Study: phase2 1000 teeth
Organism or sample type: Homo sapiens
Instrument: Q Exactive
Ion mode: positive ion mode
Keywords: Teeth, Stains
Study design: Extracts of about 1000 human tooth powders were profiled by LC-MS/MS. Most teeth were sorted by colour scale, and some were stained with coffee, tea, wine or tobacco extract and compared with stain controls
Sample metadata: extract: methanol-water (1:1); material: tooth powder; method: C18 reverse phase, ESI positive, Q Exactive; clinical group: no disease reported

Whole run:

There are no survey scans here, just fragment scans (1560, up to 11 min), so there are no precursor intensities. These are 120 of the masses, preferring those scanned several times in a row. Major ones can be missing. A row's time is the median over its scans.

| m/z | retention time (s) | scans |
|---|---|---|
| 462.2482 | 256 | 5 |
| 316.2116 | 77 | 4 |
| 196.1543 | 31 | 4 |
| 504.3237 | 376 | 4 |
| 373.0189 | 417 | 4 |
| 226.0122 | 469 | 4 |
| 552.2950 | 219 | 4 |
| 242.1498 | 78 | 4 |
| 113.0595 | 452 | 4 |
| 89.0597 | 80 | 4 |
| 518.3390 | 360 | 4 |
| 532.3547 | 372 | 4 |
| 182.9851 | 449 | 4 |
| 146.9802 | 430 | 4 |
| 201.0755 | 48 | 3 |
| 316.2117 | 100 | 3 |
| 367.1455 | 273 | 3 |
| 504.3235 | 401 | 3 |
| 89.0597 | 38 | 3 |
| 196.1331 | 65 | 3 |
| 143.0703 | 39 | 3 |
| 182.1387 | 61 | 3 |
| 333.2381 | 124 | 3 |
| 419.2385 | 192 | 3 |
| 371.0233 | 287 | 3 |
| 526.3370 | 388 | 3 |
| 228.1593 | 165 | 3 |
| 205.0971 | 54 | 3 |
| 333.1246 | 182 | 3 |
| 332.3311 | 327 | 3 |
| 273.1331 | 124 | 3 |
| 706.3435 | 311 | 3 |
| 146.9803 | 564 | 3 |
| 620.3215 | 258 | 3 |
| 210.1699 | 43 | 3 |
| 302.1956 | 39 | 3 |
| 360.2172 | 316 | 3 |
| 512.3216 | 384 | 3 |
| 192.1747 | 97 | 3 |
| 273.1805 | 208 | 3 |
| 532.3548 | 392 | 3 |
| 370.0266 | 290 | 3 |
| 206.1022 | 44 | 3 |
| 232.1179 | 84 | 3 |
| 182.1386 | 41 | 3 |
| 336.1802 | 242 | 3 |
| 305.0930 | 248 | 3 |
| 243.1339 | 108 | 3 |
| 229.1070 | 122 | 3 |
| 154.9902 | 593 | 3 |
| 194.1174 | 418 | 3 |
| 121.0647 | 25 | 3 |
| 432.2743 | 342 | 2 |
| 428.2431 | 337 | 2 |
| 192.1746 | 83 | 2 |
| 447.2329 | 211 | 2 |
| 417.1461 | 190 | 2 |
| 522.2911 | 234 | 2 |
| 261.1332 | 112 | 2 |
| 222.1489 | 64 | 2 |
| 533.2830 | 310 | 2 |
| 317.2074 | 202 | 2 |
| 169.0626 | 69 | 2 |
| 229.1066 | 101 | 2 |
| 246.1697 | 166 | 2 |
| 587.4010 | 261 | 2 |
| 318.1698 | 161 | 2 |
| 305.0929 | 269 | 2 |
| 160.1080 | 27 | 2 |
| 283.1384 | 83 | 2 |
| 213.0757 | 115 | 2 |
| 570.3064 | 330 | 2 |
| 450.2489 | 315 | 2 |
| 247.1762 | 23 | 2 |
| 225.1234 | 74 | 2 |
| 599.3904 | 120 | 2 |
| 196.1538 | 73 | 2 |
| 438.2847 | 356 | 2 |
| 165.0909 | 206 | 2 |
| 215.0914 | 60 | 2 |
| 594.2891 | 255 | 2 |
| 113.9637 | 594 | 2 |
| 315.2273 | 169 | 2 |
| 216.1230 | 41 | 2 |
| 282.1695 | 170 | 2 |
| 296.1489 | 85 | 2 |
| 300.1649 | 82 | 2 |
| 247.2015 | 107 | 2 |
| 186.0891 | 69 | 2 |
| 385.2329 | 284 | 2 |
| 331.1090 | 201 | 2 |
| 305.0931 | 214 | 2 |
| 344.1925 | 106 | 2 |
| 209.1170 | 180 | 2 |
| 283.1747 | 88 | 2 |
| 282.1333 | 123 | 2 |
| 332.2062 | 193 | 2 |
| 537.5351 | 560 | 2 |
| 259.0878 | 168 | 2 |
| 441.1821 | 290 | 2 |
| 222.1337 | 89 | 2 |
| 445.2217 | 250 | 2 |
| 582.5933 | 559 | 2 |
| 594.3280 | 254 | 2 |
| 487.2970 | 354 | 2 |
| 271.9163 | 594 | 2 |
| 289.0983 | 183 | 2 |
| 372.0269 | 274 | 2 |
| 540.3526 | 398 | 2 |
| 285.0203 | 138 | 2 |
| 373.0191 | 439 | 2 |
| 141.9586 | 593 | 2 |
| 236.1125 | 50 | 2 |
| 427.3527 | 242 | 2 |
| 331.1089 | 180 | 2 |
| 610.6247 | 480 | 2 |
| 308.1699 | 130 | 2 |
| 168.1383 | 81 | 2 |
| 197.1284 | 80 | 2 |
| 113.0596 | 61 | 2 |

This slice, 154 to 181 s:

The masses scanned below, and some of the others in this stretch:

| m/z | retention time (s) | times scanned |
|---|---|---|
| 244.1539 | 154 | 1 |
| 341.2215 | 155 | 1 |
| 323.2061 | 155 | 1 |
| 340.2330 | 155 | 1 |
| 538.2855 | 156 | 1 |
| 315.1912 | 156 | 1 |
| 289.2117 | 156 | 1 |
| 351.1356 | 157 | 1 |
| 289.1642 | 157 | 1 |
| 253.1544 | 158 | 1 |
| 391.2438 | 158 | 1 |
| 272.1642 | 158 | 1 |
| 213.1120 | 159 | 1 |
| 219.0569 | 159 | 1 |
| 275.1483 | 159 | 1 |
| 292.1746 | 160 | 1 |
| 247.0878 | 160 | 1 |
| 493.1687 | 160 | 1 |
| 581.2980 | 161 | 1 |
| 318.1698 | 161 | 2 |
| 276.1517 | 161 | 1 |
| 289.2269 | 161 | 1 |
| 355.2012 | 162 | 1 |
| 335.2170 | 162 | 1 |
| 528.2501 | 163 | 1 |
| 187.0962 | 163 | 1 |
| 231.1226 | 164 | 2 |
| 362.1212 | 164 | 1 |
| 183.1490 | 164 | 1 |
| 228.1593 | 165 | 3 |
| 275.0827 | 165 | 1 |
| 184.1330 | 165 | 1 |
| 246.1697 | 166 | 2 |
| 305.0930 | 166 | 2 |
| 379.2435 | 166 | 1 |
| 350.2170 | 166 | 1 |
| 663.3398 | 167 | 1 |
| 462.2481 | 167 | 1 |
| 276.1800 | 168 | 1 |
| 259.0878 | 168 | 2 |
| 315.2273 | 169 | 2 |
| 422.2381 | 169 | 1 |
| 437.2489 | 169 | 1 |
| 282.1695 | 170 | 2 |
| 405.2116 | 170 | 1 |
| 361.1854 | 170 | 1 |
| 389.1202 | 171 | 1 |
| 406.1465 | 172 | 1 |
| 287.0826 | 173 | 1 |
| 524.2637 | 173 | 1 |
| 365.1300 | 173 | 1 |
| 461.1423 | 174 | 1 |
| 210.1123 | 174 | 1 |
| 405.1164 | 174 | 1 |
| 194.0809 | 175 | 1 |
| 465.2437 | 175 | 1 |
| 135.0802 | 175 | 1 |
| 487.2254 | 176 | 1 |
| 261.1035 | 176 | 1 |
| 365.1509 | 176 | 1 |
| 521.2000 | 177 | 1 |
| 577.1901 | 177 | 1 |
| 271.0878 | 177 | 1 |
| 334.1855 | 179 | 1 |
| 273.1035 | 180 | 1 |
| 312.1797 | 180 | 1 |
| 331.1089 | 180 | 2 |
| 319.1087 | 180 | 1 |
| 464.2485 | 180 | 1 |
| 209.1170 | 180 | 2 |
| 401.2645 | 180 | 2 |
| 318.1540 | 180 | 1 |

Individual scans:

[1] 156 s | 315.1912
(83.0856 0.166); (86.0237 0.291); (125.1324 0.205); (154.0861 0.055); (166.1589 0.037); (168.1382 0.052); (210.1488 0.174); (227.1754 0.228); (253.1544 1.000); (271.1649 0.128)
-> Ion C15H27N2O5+, likely [M+H]+ of C15H26N2O5; structure open.
Peaks:
- 83.0856 C6H11+
- 86.0237 C3H4NO2+
- 125.1324 C9H17+
- 154.0861 C8H12NO2+
- 168.1382 C10H18NO+
- 210.1488 C12H20NO2+
- 227.1754 C12H23N2O2+
- 253.1544 C13H21N2O3+
- 271.1649 C13H23N2O4+

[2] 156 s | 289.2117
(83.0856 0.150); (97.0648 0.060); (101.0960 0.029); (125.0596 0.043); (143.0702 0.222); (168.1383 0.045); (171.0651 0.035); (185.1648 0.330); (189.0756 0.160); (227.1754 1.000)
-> Ion C14H29N2O4+, likely [M+H]+ of C14H28N2O4; structure open. Class: Carboxylic acids and derivatives.
Peaks:
- 83.0856 C6H11+
- 97.0648 C6H9O+
- 125.0596 C7H9O2+
- 143.0702 C7H11O3+
- 168.1383 C10H18NO+
- 185.1648 C10H21N2O+
- 227.1754 C12H23N2O2+
Ranked candidates for C14H28N2O4 [M+H]+:
- 0.13 CC(=O)NCCCCCCCCCNC(=O)OCCO (in silico)
- 0.87 not listed

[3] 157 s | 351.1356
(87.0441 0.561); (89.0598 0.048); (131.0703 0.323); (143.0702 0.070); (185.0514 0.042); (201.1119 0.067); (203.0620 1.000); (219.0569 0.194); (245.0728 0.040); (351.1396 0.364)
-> Small ions: 143.0702 C7H11O3+, 131.0703 C6H11O3+, 87.0441 C4H7O2+. Candidate ion formulas, none certain: C18H24O5P+ 0.73. Top candidate: [M+H]+ of C18H23O5P. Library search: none.

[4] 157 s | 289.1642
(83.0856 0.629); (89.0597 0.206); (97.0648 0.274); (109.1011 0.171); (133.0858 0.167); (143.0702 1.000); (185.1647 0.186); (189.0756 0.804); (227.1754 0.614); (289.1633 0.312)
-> Best ion formula, uncertain: C14H25O6+.
Peaks:
- 83.0856 C6H11+
- 89.0597 C4H9O2+
- 97.0648 C6H9O+
- 109.1011 C8H13+
- 133.0858 C6H13O3+
- 143.0702 C7H11O3+
- 189.0756 C8H13O5+
- 289.1633 C14H25O6+ precursor
Ranked candidates for C14H24O6 [M+H]+:
- 0.13 O=C(OCC1CCC(O)C(O)C1)C1CCC(O)C(O)C1
- 0.04 CCC(C)(C)C(O)OC(C)(C)C(=O)OC1CCOC1=O
- 0.83 not listed

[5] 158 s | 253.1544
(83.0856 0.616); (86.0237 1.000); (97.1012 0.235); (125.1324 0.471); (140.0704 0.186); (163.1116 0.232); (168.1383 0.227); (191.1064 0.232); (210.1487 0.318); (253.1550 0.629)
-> Best ion formula, uncertain: C13H21N2O3+. This spectrum alone may not be enough to confirm it.
Peaks:
- 83.0856 C6H11+
- 86.0237 C3H4NO2+
- 97.1012 C7H13+
- 125.1324 C9H17+
- 140.0704 C7H10NO2+
- 163.1116 C11H15O+
- 168.1383 C10H18NO+
- 191.1064 C12H15O2+
- 210.1487 C12H20NO2+
- 253.1550 C13H21N2O3+ precursor

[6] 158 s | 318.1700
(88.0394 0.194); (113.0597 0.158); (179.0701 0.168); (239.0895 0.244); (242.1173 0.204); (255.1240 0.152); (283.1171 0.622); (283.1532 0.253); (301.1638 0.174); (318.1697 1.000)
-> Best ion formula, uncertain: C18H24NO4+.
Peaks:
- 88.0394 C3H6NO2+
- 113.0597 C6H9O2+
- 179.0701 C10H11O3+
- 242.1173 C15H16NO2+
- 318.1697 C18H24NO4+ precursor

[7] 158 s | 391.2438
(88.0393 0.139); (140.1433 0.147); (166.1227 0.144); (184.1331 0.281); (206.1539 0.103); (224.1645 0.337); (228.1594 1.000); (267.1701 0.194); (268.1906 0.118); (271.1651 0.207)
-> Small ions: 166.1227 C10H16NO+, 140.1433 C9H18N+, 88.0393 C3H6NO2+. Candidate ion formulas, none certain: C18H35N2O7+ 0.46. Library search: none.

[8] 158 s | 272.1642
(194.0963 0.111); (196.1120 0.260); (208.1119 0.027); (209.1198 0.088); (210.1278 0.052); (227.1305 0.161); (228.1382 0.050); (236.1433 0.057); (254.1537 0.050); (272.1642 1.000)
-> Ion C17H22NO2+, likely [M+H]+ of C17H21NO2; structure open.
Peaks:
- 194.0963 C14H12N+
- 196.1120 C14H14N+
- 208.1119 C15H14N+
- 209.1198 C15H15N+•
- 210.1278 C15H16N+
- 227.1305 C15H17NO+•
- 228.1382 C15H18NO+
- 236.1433 C17H18N+
- 254.1537 C17H20NO+
- 272.1642 C17H22NO2+ precursor

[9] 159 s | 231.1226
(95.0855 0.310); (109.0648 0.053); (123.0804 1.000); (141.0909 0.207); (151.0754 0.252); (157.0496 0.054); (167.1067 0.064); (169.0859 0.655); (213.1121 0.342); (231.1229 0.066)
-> Ion C11H19O5+, likely [M+H]+ of C11H18O5; structure open.
Peaks:
- 95.0855 C7H11+
- 109.0648 C7H9O+
- 123.0804 C8H11O+
- 141.0909 C8H13O2+
- 151.0754 C9H11O2+
- 157.0496 C7H9O4+
- 167.1067 C10H15O2+
- 169.0859 C9H13O3+
- 213.1121 C11H17O4+
- 231.1229 C11H19O5+ precursor

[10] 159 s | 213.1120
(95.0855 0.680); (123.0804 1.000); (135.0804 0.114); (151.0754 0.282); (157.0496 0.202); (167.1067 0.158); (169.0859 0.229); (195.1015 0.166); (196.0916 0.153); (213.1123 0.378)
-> Appears at about the same time as scan 9, and the two masses fit one molecule, C11H18O5, as [M+H]+ there and [M+H-H2O]+ here. So this ion is probably C11H17O4+.
Peaks:
- 95.0855 C7H11+
- 123.0804 C8H11O+
- 151.0754 C9H11O2+
- 167.1067 C10H15O2+
- 169.0859 C9H13O3+
- 195.1015 C11H15O3+
- 213.1123 C11H17O4+ precursor

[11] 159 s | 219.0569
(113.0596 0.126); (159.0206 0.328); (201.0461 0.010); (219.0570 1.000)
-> Best ion formula, uncertain: C12H12O2P+.

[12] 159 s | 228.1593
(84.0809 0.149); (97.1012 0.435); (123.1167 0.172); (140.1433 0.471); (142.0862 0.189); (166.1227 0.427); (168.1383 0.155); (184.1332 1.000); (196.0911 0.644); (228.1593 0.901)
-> Composition C12H22NO3+; not identified further.
Peaks:
- 84.0809 C5H10N+
- 97.1012 C7H13+
- 123.1167 C9H15+
- 140.1433 C9H18N+
- 142.0862 C7H12NO2+
- 166.1227 C10H16NO+
- 168.1383 C10H18NO+
- 184.1332 C10H18NO2+
- 228.1593 C12H22NO3+ precursor

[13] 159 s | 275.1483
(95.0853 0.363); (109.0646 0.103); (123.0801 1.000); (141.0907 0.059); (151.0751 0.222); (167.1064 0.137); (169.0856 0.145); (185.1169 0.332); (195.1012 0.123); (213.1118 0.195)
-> Composition C13H23O6+; not identified further.
Peaks:
- 95.0853 C7H11+
- 109.0646 C7H9O+
- 123.0801 C8H11O+
- 141.0907 C8H13O2+
- 151.0751 C9H11O2+
- 167.1064 C10H15O2+
- 169.0856 C9H13O3+
- 185.1169 C10H17O3+
- 195.1012 C11H15O3+
- 213.1118 C11H17O4+

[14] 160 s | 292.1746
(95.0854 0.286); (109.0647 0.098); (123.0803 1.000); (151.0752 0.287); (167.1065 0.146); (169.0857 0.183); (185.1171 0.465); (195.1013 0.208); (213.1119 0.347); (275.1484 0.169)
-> Ion C13H26NO6+, likely [M+NH4]+ of C13H22O6; structure open.
Peaks:
- 95.0854 C7H11+
- 109.0647 C7H9O+
- 123.0803 C8H11O+
- 151.0752 C9H11O2+
- 167.1065 C10H15O2+
- 185.1171 C10H17O3+
- 195.1013 C11H15O3+
- 213.1119 C11H17O4+
- 275.1484 C13H23O6+

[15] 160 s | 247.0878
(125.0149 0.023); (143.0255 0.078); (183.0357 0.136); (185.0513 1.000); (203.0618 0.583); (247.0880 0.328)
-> Candidate ion formulas, none certain: C14H16O2P+ 0.83. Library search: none.

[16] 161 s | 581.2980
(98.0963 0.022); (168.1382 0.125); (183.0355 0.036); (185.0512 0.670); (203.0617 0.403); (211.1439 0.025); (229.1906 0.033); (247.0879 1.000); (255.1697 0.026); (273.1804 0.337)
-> Small ions: 168.1382 C10H18NO+. Candidate ion formulas, none certain: C29H46N2O8P+ 0.08. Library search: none.

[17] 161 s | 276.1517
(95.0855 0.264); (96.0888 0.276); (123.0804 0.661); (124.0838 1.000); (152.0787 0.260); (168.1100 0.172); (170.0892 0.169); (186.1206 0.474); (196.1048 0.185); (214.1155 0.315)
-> Mass differences fit C6H12O6 to 96.0888. Small ions: 95.0855 C7H11+. Formula: undetermined. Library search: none.

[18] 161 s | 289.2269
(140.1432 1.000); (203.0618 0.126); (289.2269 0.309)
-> Tentatively Bupivacaine, CCCCN1CCCCC1C(=O)Nc1c(C)cccc1C (C18H28N2O, [M+H]+). Class: Carboxylic acids and derivatives.
Peaks:
- 140.1432 C9H18N+
- 289.2269 C18H29N2O+ precursor
Ranked candidates for C18H28N2O [M+H]+:
- 0.64 Bupivacaine, CCCCN1CCCCC1C(=O)Nc1c(C)cccc1C
- 0.36 not listed

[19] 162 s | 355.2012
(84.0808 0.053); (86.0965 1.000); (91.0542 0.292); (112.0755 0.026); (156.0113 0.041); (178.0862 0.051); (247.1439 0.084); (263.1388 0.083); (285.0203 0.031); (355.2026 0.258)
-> Formula only (level 4): ion C21H27N2O3+; adduct uncertain.
Peaks:
- 84.0808 C5H10N+
- 86.0965 C5H12N+
- 91.0542 C7H7+
- 178.0862 C10H12NO2+
- 247.1439 C14H19N2O2+
- 263.1388 C14H19N2O3+
- 355.2026 C21H27N2O3+ precursor

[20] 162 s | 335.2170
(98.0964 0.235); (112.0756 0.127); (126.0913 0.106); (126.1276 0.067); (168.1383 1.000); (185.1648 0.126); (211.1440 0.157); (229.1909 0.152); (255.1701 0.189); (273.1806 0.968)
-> Ion C15H31N2O6+, likely [M+H]+ of C15H30N2O6; structure open. Class: Carboxylic acids and derivatives.
Peaks:
- 98.0964 C6H12N+
- 112.0756 C6H10NO+
- 126.0913 C7H12NO+
- 126.1276 C8H16N+
- 168.1383 C10H18NO+
- 185.1648 C10H21N2O+
- 229.1909 C12H25N2O2+
- 255.1701 C13H23N2O3+
- 273.1806 C13H25N2O4+
Ranked candidates for C15H30N2O6 [M+H]+:
- 0.19 CC(CCNC(=O)OCCO)CC(C)(C)CNC(=O)OCCO
- 0.11 CC(CNC(=O)OCCO)CC(C)(C)CCNC(=O)OCCO
- 0.04 O=C(NCCCCCCCCCNC(=O)OCCO)OCCO (in silico)
- 0.66 not listed

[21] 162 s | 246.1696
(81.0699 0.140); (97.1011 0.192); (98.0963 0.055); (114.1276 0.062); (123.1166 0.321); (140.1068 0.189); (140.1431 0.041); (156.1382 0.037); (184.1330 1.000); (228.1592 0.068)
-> Composition C12H24NO4+; not identified further. Class: Carboxylic acids and derivatives.
Peaks:
- 81.0699 C6H9+
- 97.1011 C7H13+
- 98.0963 C6H12N+
- 114.1276 C7H16N+
- 123.1166 C9H15+
- 140.1068 C8H14NO+
- 140.1431 C9H18N+
- 184.1330 C10H18NO2+
- 228.1592 C12H22NO3+

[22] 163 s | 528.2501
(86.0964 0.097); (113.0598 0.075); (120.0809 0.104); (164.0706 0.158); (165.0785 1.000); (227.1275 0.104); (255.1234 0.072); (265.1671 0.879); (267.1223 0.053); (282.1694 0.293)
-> Small ions: 120.0809 C8H10N+, 113.0598 C6H9O2+, 86.0964 C5H12N+. Candidate ion formulas, none certain: C29H39NO6P+ 0.27. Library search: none.

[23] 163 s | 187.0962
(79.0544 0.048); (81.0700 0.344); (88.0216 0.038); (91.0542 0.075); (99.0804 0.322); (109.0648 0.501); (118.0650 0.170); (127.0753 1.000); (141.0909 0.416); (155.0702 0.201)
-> Composition C9H15O4+; not identified further.
Peaks:
- 79.0544 C6H7+
- 81.0700 C6H9+
- 91.0542 C7H7+
- 99.0804 C6H11O+
- 109.0648 C7H9O+
- 127.0753 C7H11O2+
- 141.0909 C8H13O2+
- 155.0702 C8H11O3+

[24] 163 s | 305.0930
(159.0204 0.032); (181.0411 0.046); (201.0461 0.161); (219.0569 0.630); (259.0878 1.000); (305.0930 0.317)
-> Mass differences fit CH2O2 to 259.0878. Candidate ion formulas, none certain: C15H14FN2O4+ 0.55; C16H18O4P+ 0.40. Top candidate: [M+H]+ of C15H13FN2O4. Under C15H14FN2O4+: fragment formulas: 259.0878 C14H12FN2O2+, 219.0569 C11H8FN2O2+, 201.0461 C11H6FN2O+, 181.0411 C8H6FN2O2+. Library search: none.

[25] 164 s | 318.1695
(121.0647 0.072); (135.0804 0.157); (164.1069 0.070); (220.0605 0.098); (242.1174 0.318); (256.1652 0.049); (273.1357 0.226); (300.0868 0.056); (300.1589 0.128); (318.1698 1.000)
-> Composition C18H24NO4+; not identified further.
Peaks:
- 121.0647 C8H9O+
- 135.0804 C9H11O+
- 164.1069 C10H14NO+
- 220.0605 C11H10NO4+
- 242.1174 C15H16NO2+
- 273.1357 C16H19NO3+•
- 300.1589 C18H22NO3+
- 318.1698 C18H24NO4+ precursor

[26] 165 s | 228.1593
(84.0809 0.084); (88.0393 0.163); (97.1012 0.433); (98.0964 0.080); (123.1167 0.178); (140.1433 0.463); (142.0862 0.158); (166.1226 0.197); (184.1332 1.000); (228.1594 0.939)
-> Composition C12H22NO3+; not identified further.
Peaks:
- 84.0809 C5H10N+
- 88.0393 C3H6NO2+
- 97.1012 C7H13+
- 98.0964 C6H12N+
- 123.1167 C9H15+
- 140.1433 C9H18N+
- 142.0862 C7H12NO2+
- 166.1226 C10H16NO+
- 184.1332 C10H18NO2+
- 228.1594 C12H22NO3+ precursor

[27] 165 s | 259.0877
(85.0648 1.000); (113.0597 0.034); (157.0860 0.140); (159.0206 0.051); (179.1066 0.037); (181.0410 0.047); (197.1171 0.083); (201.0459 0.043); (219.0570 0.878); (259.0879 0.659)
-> Candidate ion formulas, none certain: C15H16O2P+ 0.57; C16H16ClO+ 0.21; C14H12FN2O2+ 0.20. Under C15H16O2P+: peaks explained: 219.0570 C12H12O2P+, 181.0410 C9H10O2P+. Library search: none.

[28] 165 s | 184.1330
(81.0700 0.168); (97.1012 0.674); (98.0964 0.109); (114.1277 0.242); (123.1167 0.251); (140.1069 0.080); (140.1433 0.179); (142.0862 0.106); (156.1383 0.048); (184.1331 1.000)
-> Composition C10H18NO2+; not identified further.
Peaks:
- 81.0700 C6H9+
- 97.1012 C7H13+
- 98.0964 C6H12N+
- 114.1277 C7H16N+
- 123.1167 C9H15+
- 140.1069 C8H14NO+
- 140.1433 C9H18N+
- 142.0862 C7H12NO2+
- 156.1383 C9H18NO+
- 184.1331 C10H18NO2+ precursor

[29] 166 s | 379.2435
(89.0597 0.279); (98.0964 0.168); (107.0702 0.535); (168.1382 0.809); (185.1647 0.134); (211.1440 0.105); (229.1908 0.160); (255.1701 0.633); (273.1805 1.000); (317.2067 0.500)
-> Ion C17H35N2O7+, likely [M+H]+ of C17H34N2O7; structure open. Class: Carboxylic acids and derivatives.
Peaks:
- 89.0597 C4H9O2+
- 98.0964 C6H12N+
- 107.0702 C4H11O3+
- 168.1382 C10H18NO+
- 185.1647 C10H21N2O+
- 229.1908 C12H25N2O2+
- 273.1805 C13H25N2O4+
- 317.2067 C15H29N2O5+

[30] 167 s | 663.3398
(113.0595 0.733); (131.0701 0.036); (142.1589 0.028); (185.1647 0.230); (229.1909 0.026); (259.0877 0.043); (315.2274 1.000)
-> Small ions: 113.0595 C6H9O2+. Formula: undetermined. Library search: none.

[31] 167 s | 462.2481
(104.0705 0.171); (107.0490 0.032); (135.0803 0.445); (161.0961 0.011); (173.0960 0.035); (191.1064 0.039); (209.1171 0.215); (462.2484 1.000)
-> Best ion formula, uncertain: C25H36NO7+. Class: Benzene and substituted derivatives.
Peaks:
- 104.0705 C4H10NO2+
- 107.0490 C7H7O+
- 135.0803 C9H11O+
- 173.0960 C12H13O+
- 191.1064 C12H15O2+
- 209.1171 C12H17O3+
- 462.2484 C25H36NO7+ precursor

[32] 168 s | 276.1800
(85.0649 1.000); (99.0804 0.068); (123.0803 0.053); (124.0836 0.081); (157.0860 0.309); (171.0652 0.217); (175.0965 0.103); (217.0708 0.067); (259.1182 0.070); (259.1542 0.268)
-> Ion C13H26NO5+, likely [M+NH4]+ of C13H22O5; structure open.
Peaks:
- 85.0649 C5H9O+
- 99.0804 C6H11O+
- 123.0803 C8H11O+
- 157.0860 C8H13O3+
- 175.0965 C8H15O4+
- 259.1542 C13H23O5+

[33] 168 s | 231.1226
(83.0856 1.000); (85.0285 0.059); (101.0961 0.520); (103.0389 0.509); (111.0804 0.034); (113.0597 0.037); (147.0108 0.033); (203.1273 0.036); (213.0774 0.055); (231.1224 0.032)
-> Ion C11H19O5+, likely [M+H]+ of C11H18O5; structure open.
Peaks:
- 83.0856 C6H11+
- 85.0285 C4H5O2+
- 101.0961 C6H13O+
- 103.0389 C4H7O3+
- 231.1224 C11H19O5+ precursor

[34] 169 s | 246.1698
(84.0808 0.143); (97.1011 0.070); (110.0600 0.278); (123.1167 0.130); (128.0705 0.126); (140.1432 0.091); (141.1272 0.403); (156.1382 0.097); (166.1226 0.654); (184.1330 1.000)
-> Composition C12H24NO4+; not identified further.
Peaks:
- 84.0808 C5H10N+
- 97.1011 C7H13+
- 110.0600 C6H8NO+
- 123.1167 C9H15+
- 128.0705 C6H10NO2+
- 140.1432 C9H18N+
- 141.1272 C9H17O+
- 156.1382 C9H18NO+
- 166.1226 C10H16NO+
- 184.1330 C10H18NO2+

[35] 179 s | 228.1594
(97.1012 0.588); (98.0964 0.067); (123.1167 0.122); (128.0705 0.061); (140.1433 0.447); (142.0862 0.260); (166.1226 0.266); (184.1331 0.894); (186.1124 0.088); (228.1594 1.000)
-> Composition C12H22NO3+; not identified further.
Peaks:
- 97.1012 C7H13+
- 98.0964 C6H12N+
- 123.1167 C9H15+
- 128.0705 C6H10NO2+
- 140.1433 C9H18N+
- 142.0862 C7H12NO2+
- 166.1226 C10H16NO+
- 184.1331 C10H18NO2+
- 186.1124 C9H16NO3+
- 228.1594 C12H22NO3+ precursor

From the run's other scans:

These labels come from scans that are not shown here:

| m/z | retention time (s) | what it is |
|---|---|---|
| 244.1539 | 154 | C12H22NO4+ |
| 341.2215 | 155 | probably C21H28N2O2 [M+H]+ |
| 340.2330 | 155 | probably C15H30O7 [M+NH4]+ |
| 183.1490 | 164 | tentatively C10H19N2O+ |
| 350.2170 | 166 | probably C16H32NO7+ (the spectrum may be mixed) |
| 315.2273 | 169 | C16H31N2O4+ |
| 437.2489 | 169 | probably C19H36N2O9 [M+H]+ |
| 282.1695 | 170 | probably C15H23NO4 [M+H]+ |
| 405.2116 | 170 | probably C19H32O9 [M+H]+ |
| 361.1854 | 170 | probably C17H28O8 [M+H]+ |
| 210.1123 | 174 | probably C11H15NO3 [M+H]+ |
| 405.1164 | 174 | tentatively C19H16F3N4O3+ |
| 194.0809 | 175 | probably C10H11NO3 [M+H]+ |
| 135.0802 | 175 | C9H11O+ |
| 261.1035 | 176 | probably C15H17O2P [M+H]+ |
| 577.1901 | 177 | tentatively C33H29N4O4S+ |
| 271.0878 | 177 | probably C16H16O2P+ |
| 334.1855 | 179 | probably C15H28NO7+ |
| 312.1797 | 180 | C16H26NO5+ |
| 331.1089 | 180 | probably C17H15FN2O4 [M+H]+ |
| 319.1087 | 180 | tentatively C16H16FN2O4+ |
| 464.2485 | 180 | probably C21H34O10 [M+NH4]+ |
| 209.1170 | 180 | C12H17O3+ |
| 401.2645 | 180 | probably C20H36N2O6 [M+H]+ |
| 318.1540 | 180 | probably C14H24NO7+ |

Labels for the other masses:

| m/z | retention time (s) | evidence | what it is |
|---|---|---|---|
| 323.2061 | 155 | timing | probably [M+H]+ of the molecule that gives 340.2330 (C15H30O7) |
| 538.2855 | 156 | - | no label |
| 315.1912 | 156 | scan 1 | probably C15H26N2O5 [M+H]+ |
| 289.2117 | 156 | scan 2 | probably C14H28N2O4 [M+H]+ |
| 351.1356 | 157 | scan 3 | no label |
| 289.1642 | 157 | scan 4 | tentatively C14H25O6+ |
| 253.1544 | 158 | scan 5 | tentatively C13H21N2O3+ |
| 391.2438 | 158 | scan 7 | no label |
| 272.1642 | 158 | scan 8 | probably C17H21NO2 [M+H]+ |
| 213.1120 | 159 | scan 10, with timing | probably [M+H-H2O]+ of the molecule that gives 231.1226 (C11H18O5) |
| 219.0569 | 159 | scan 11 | tentatively C12H12O2P+ |
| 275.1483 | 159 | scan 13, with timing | probably [M+H]+ of the molecule that gives 292.1746 (C13H22O6) |
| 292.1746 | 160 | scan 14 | probably C13H22O6 [M+NH4]+ |
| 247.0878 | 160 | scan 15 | no label |
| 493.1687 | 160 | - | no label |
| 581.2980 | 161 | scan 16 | no label |
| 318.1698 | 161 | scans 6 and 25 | tentatively C18H24NO4+ |
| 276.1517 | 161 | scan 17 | no label |
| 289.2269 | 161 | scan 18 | tentatively Bupivacaine, C18H28N2O [M+H]+ |
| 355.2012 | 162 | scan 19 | C21H27N2O3+ |
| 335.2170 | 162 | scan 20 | probably C15H30N2O6 [M+H]+ |
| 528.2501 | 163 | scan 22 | no label |
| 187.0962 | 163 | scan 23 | C9H15O4+ |
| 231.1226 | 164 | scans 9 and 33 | probably C11H18O5 [M+H]+ |
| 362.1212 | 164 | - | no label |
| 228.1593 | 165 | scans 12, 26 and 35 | C12H22NO3+ |
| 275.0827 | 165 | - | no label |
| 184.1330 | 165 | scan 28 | C10H18NO2+ |
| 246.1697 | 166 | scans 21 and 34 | C12H24NO4+ |
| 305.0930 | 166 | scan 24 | no label |
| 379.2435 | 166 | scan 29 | probably C17H34N2O7 [M+H]+ |
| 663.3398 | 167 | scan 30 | no label |
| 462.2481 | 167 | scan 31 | tentatively C25H36NO7+ |
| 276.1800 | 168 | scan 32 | probably C13H22O5 [M+NH4]+ |
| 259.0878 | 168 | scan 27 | no label |
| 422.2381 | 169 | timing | probably [M+NH4]+ of the molecule that gives 405.2116 (C19H32O9) |
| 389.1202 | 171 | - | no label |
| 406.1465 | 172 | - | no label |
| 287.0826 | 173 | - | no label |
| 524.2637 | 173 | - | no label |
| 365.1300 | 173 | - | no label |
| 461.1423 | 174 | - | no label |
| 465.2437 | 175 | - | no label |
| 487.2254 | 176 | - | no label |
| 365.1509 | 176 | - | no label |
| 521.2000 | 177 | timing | probably [2M+H]+ of the molecule that gives 261.1035 (C15H17O2P) |
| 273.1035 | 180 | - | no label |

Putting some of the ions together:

- At 155 s, 2 masses probably come from one molecule, C15H30O7: 340.2330 [M+NH4]+ and 323.2061 [M+H]+.
- At 160 s, 2 masses probably come from one molecule, C13H22O6: 292.1746 [M+NH4]+ and 275.1483 [M+H]+.
- At 164 s, 2 masses probably come from one molecule, C11H18O5: 231.1226 [M+H]+ and 213.1120 [M+H-H2O]+.
- At 170 s, 2 masses probably come from one molecule, C19H32O9: 405.2116 [M+H]+ and 422.2381 [M+NH4]+.
- At 176 s, 2 masses probably come from one molecule, C15H17O2P: 261.1035 [M+H]+ and 521.2000 [2M+H]+.